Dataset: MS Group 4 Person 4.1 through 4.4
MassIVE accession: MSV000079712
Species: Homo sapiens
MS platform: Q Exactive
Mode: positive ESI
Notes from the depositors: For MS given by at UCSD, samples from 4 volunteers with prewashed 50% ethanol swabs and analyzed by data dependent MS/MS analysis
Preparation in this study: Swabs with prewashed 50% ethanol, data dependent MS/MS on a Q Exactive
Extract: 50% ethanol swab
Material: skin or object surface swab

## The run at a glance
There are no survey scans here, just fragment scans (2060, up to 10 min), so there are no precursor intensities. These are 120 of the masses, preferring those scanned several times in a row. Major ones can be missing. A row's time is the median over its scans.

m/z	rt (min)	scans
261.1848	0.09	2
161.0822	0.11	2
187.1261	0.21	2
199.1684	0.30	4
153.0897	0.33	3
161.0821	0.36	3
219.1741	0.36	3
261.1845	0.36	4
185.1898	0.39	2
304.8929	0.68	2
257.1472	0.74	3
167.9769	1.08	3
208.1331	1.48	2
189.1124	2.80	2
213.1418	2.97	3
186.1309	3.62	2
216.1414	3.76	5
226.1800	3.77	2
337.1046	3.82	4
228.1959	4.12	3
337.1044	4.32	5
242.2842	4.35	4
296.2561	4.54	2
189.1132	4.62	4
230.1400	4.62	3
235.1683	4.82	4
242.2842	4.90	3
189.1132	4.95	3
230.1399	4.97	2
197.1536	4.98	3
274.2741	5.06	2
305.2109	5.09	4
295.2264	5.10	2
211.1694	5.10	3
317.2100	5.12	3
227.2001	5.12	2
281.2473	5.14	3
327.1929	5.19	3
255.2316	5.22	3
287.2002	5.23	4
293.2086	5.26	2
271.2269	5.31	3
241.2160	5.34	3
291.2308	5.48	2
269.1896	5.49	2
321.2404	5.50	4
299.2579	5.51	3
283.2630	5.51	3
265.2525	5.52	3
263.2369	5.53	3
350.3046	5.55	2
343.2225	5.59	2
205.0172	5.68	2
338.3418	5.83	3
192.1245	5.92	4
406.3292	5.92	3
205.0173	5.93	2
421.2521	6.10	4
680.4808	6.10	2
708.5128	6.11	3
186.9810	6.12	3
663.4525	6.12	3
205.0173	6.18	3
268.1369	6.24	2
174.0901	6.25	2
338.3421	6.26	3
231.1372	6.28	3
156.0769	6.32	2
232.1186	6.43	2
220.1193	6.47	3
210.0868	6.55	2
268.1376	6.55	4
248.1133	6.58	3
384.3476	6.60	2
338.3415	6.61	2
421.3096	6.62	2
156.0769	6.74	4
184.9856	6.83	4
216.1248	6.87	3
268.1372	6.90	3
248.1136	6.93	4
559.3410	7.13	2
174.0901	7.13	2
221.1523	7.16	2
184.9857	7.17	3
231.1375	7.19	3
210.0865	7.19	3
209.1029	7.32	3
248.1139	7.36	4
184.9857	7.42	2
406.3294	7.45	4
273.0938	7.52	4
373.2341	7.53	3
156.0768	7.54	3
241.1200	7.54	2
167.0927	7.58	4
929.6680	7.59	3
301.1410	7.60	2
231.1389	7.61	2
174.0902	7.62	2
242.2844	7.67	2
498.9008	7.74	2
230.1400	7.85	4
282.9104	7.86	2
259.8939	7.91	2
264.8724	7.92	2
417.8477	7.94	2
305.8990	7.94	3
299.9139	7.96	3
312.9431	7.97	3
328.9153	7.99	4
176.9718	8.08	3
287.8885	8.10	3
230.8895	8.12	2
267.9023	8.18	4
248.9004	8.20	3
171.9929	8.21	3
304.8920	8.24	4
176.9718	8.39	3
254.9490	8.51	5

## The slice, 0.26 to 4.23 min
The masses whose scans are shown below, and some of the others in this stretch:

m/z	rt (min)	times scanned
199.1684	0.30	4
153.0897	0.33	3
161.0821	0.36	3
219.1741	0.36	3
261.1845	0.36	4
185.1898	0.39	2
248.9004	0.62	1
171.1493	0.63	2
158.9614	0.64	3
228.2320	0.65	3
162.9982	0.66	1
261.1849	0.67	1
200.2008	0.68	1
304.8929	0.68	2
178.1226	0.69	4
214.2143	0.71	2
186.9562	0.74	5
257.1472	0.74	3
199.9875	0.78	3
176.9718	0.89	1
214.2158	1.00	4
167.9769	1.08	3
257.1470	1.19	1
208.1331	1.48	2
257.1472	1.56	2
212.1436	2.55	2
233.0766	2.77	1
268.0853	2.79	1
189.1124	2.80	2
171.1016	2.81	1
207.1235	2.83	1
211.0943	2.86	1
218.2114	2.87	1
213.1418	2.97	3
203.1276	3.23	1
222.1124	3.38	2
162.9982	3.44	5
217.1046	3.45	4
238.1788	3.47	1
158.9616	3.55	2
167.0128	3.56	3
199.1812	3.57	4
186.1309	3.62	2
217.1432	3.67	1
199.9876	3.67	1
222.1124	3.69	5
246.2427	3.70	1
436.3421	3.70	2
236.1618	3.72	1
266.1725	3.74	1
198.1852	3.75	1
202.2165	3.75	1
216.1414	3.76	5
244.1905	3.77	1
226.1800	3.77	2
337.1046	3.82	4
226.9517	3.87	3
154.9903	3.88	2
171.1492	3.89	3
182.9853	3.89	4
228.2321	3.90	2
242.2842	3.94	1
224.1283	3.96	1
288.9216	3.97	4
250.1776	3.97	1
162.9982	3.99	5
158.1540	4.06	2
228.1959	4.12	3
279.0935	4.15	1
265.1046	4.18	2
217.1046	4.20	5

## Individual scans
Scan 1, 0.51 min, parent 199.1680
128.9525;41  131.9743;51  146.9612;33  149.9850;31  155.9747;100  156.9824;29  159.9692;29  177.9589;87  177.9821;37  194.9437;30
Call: Tentative composition C12H23O2+. This scan alone may not settle the call. Some main peaks are unassigned, so the spectrum may be mixed.

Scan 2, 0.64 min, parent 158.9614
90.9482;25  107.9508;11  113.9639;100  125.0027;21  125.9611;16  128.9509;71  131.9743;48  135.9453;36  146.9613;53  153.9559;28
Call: Likely salt cluster ion.

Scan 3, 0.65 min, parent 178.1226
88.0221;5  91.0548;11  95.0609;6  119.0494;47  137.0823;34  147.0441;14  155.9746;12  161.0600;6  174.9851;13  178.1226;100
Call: Ion formula C11H16NO+; adduct and structure open. This scan alone may not settle the call.

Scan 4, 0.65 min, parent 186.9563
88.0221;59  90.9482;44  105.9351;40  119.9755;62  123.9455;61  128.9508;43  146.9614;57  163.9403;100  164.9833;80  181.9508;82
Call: Likely inorganic or metal-containing ion.

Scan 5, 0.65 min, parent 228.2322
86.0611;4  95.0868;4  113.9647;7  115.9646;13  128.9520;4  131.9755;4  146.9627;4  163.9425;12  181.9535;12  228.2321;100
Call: Likely inorganic or metal-containing ion. This scan alone may not settle the call.

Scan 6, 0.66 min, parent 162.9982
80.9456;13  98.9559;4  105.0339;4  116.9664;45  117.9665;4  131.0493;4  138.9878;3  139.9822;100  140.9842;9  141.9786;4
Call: Likely inorganic or metal-containing ion.

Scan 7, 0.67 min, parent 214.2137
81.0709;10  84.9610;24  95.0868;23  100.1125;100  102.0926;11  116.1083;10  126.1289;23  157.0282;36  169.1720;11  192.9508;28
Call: No annotation.

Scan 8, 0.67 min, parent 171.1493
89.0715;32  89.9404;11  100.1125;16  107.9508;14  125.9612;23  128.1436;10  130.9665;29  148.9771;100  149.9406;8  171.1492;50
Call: Tentative composition C9H19N2O+. This scan alone may not settle the call. Some main peaks are unassigned, so the spectrum may be mixed.

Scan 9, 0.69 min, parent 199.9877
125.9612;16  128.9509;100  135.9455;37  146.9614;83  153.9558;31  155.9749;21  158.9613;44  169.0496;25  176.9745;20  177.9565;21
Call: Likely inorganic or metal-containing ion.

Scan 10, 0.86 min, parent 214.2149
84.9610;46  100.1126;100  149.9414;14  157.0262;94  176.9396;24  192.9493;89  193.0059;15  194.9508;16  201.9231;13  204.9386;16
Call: Not annotated.

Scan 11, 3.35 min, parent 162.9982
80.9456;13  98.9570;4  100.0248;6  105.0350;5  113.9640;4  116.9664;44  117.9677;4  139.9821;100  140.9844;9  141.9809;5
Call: Likely inorganic or metal-containing ion.

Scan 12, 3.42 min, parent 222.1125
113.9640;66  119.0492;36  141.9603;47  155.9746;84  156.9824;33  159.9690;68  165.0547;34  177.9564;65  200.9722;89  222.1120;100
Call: Unassigned.

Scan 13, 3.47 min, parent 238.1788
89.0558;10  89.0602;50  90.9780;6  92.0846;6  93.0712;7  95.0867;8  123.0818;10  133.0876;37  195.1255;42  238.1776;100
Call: Tentative composition C12H25NNaO2+. This ion alone may not settle the call.
Peaks:
93.0712 = C7H9+
95.0867 = C7H11+
123.0818 = C8H11O+
238.1776 = C12H25NNaO2+ (precursor)

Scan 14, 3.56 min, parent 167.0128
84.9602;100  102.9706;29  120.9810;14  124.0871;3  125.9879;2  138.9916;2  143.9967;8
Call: Likely inorganic or metal-containing ion.

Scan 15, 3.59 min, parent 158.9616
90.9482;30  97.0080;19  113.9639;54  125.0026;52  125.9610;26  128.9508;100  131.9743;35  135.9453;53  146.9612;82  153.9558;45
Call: Likely salt cluster ion.

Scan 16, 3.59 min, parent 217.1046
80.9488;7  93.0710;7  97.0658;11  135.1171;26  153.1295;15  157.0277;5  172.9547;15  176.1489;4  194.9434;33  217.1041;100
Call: Likely inorganic or metal-containing ion. This scan alone may not settle the call.

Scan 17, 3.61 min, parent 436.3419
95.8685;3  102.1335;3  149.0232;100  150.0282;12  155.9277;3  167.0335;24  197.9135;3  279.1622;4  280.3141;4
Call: Tentative composition C26H46NO4+. This scan alone may not settle the call.
Possible structures for C26H42O4 [M+NH4]+ (probability):
Dinonyl phthalate, CCCCCCCCCOC(=O)c1ccccc1C(=O)OCCCCCCCCC (0.10)
2-octadecoxycarbonylbenzoic acid, CCCCCCCCCCCCCCCCCCOC(=O)c1ccccc1C(=O)O (0.05)
Octyl decyl phthalate, CCCCCCCCCCOC(=O)c1ccccc1C(=O)OCCCCCCCC (0.04)
bis(2-ethylheptyl) benzene-1,2-dicarboxylate, CCCCCC(CC)COC(=O)c1ccccc1C(=O)OCC(CC)CCCCC (0.03)
other (0.78)
Peaks:
149.0232 = C8H5O3+

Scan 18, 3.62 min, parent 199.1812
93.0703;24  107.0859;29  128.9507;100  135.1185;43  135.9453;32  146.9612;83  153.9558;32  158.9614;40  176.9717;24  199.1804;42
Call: Tentative composition C11H23N2O+. The call may need more than this one scan. Some main peaks are unassigned, so the spectrum may be mixed.

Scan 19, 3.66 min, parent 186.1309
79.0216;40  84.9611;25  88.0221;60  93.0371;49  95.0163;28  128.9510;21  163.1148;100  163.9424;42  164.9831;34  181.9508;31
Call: Tentative composition C10H20NS+. Some main peaks are unassigned, so the spectrum may be mixed.

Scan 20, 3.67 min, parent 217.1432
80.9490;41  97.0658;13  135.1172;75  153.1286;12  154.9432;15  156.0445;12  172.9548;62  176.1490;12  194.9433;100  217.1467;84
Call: Ion formula C11H21O4+; adduct and structure open. This scan alone may not settle the call.

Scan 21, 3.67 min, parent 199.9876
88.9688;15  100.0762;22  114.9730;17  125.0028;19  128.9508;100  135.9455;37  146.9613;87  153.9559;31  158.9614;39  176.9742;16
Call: Likely inorganic or metal-containing ion.

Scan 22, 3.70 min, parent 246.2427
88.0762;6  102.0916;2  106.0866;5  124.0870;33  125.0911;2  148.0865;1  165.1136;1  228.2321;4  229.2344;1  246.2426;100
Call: Ion formula C14H32NO2+; adduct and structure open.

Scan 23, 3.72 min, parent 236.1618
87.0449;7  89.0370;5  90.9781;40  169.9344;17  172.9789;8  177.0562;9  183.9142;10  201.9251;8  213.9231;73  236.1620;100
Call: Likely inorganic or metal-containing ion.

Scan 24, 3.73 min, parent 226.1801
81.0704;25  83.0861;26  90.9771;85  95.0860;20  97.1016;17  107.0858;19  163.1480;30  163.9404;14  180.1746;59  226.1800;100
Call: Ion formula C13H24NO2+; adduct and structure open. This scan alone may not settle the call.
Peaks:
81.0704 = C6H9+
83.0861 = C6H11+
95.0860 = C7H11+
97.1016 = C7H13+
107.0858 = C8H11+
163.1480 = C12H19+ (CH5NO2 lost)
180.1746 = C12H22N+ (CH2O2 lost)
226.1800 = C13H24NO2+ (precursor)

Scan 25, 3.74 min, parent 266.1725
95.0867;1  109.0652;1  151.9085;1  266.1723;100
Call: Ion formula C13H25NNaO3+; adduct and structure open. This ion alone may not settle the call.
Peaks:
95.0867 = C7H11+
109.0652 = C7H9O+
266.1723 = C13H25NNaO3+ (precursor)

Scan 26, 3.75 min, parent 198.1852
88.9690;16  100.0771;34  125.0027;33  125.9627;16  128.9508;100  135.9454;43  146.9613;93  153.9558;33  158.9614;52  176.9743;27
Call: Tentative composition C12H24NO+. This scan alone may not settle the call. Some main peaks are unassigned, so the spectrum may be mixed.

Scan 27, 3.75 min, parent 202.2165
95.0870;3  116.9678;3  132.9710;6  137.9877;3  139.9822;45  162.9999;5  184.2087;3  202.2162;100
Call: Tentative composition C12H28NO+. This scan alone may not settle the call.

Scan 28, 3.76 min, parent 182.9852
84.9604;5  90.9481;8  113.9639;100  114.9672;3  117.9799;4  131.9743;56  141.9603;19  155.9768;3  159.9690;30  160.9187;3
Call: Likely inorganic or metal-containing ion.

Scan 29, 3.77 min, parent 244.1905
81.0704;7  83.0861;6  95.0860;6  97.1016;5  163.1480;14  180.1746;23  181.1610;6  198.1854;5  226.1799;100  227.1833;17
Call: Ion formula C13H26NO3+; adduct and structure open. This ion alone may not settle the call.

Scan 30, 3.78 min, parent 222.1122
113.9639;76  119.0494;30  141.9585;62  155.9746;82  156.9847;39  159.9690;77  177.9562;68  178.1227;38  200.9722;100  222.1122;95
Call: Tentative composition C12H16NO3+. The call may need more than this one scan. Some main peaks are unassigned, so the spectrum may be mixed.

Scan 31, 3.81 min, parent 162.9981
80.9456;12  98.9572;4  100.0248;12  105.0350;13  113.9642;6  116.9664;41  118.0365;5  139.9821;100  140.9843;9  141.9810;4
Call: Likely inorganic or metal-containing ion.

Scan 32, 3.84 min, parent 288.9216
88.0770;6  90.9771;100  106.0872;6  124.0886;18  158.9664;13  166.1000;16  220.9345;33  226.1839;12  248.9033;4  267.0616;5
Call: Likely inorganic or metal-containing ion.

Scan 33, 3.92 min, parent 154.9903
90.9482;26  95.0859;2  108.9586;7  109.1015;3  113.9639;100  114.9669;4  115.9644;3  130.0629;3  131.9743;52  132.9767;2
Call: Likely inorganic or metal-containing ion.

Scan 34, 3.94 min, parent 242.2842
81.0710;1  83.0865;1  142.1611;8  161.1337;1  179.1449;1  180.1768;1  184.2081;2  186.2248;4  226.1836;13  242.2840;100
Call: Ion formula C16H36N+; adduct and structure open.

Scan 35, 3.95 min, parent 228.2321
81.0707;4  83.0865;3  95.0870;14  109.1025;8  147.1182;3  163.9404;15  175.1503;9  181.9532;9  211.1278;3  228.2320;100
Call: Ion formula C14H30NO+; adduct and structure open. This scan alone may not settle the call.

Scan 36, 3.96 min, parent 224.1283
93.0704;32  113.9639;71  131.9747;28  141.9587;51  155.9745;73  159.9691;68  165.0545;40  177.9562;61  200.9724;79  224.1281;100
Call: Tentative composition C12H18NO3+. The call may need more than this one scan. Some main peaks are unassigned, so the spectrum may be mixed.

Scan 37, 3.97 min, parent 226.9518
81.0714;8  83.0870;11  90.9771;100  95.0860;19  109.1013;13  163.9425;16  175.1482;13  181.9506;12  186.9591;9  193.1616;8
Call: Likely salt cluster ion. This scan alone may not settle the call.

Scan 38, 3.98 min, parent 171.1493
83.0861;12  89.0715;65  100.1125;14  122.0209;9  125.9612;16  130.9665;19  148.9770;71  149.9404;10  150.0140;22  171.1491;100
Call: Ion formula C9H19N2O+; adduct and structure open. This scan alone may not settle the call.

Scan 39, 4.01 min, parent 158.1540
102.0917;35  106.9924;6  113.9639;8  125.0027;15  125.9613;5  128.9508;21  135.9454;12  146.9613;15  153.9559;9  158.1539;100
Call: Tentative composition C9H20NO+.

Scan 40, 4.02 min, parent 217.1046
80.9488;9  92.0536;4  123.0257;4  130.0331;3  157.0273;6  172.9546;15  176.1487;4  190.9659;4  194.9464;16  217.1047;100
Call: Likely inorganic or metal-containing ion.

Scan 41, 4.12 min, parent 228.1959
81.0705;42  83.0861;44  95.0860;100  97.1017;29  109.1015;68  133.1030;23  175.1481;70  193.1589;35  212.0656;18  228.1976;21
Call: Ion formula C13H26NO2+; adduct and structure open.
Peaks:
81.0705 = C6H9+
83.0861 = C6H11+
95.0860 = C7H11+
97.1017 = C7H13+
109.1015 = C8H13+
175.1481 = C13H19+ (2 H2O + NH3 lost)
193.1589 = C13H21O+ (H2O + NH3 lost)
228.1976 = C13H26NO2+ (precursor)

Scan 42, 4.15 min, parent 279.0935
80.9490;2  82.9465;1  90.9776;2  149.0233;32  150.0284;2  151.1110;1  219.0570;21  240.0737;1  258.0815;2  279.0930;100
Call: Tentative composition C18H16OP+.

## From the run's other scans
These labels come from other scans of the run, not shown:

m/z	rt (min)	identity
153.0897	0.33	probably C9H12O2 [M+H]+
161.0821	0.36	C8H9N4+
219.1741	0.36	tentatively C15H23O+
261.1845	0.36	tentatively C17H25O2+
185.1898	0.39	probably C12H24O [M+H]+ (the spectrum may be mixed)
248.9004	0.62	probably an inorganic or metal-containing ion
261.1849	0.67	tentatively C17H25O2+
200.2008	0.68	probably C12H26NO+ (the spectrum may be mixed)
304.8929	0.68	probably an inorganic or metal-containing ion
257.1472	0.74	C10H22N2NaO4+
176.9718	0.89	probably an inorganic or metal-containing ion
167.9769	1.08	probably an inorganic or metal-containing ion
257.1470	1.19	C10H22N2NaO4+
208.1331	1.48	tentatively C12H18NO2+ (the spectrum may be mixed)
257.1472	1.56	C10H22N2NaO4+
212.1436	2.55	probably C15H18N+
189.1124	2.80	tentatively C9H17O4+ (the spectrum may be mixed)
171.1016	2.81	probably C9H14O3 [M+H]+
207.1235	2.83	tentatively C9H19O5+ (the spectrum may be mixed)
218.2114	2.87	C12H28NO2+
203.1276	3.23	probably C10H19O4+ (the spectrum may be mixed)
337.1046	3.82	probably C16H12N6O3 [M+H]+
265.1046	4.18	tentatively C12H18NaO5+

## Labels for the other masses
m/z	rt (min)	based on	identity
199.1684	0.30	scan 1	tentatively C12H23O2+ (the spectrum may be mixed)
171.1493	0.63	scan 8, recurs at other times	tentatively C9H19N2O+ (the spectrum may be mixed) (perhaps background, or a peak's tail)
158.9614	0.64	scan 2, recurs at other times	probably a salt cluster ion (perhaps background, or a peak's tail)
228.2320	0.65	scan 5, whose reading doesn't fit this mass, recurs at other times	unassigned (perhaps background, or a peak's tail)
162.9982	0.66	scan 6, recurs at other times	probably an inorganic or metal-containing ion (perhaps background, or a peak's tail)
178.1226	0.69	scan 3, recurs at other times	probably C11H16NO+ (perhaps background, or a peak's tail)
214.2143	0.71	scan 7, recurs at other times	unassigned (perhaps background, or a peak's tail)
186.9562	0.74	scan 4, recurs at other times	probably an inorganic or metal-containing ion (perhaps background, or a peak's tail)
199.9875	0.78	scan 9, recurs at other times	probably an inorganic or metal-containing ion (perhaps background, or a peak's tail)
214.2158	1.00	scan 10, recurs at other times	unassigned (perhaps background, or a peak's tail)
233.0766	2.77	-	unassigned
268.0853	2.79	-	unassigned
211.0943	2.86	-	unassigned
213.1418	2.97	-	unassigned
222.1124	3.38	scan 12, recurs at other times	unassigned (perhaps background, or a peak's tail)
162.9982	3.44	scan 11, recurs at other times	probably an inorganic or metal-containing ion (perhaps background, or a peak's tail)
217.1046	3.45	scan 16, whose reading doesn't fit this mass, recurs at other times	unassigned (perhaps background, or a peak's tail)
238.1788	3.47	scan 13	tentatively C12H25NNaO2+
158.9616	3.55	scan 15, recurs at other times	probably a salt cluster ion (perhaps background, or a peak's tail)
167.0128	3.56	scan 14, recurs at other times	probably an inorganic or metal-containing ion (perhaps background, or a peak's tail)
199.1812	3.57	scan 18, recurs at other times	tentatively C11H23N2O+ (the spectrum may be mixed) (perhaps background, or a peak's tail)
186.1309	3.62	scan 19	tentatively C10H20NS+ (the spectrum may be mixed)
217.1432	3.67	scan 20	probably C11H21O4+
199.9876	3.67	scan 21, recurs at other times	probably an inorganic or metal-containing ion (perhaps background, or a peak's tail)
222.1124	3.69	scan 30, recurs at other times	tentatively C12H16NO3+ (the spectrum may be mixed) (perhaps background, or a peak's tail)
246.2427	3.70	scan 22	probably C14H32NO2+
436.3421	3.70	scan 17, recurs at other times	tentatively C26H46NO4+ (perhaps background, or a peak's tail)
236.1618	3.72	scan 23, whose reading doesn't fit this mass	unassigned
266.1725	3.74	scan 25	probably C13H25NNaO3+
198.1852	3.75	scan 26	tentatively C12H24NO+ (the spectrum may be mixed)
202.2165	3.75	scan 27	tentatively C12H28NO+
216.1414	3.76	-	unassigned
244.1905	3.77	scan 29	probably C13H26NO3+
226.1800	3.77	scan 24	probably C13H24NO2+
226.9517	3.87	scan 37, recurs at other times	probably a salt cluster ion (perhaps background, or a peak's tail)
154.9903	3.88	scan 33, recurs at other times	probably an inorganic or metal-containing ion (perhaps background, or a peak's tail)
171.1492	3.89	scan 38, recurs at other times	probably C9H19N2O+ (perhaps background, or a peak's tail)
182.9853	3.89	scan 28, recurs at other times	probably an inorganic or metal-containing ion (perhaps background, or a peak's tail)
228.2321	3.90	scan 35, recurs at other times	probably C14H30NO+ (perhaps background, or a peak's tail)
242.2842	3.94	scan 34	probably C16H36N+
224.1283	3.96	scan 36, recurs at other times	tentatively C12H18NO3+ (the spectrum may be mixed) (perhaps background, or a peak's tail)
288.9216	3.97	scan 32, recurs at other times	probably an inorganic or metal-containing ion (perhaps background, or a peak's tail)
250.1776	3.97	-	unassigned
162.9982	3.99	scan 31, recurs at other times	probably an inorganic or metal-containing ion (perhaps background, or a peak's tail)
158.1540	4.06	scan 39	tentatively C9H20NO+
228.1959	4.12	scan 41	C13H26NO2+
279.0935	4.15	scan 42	tentatively C18H16OP+
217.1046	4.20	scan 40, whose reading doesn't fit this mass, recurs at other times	unassigned (perhaps background, or a peak's tail)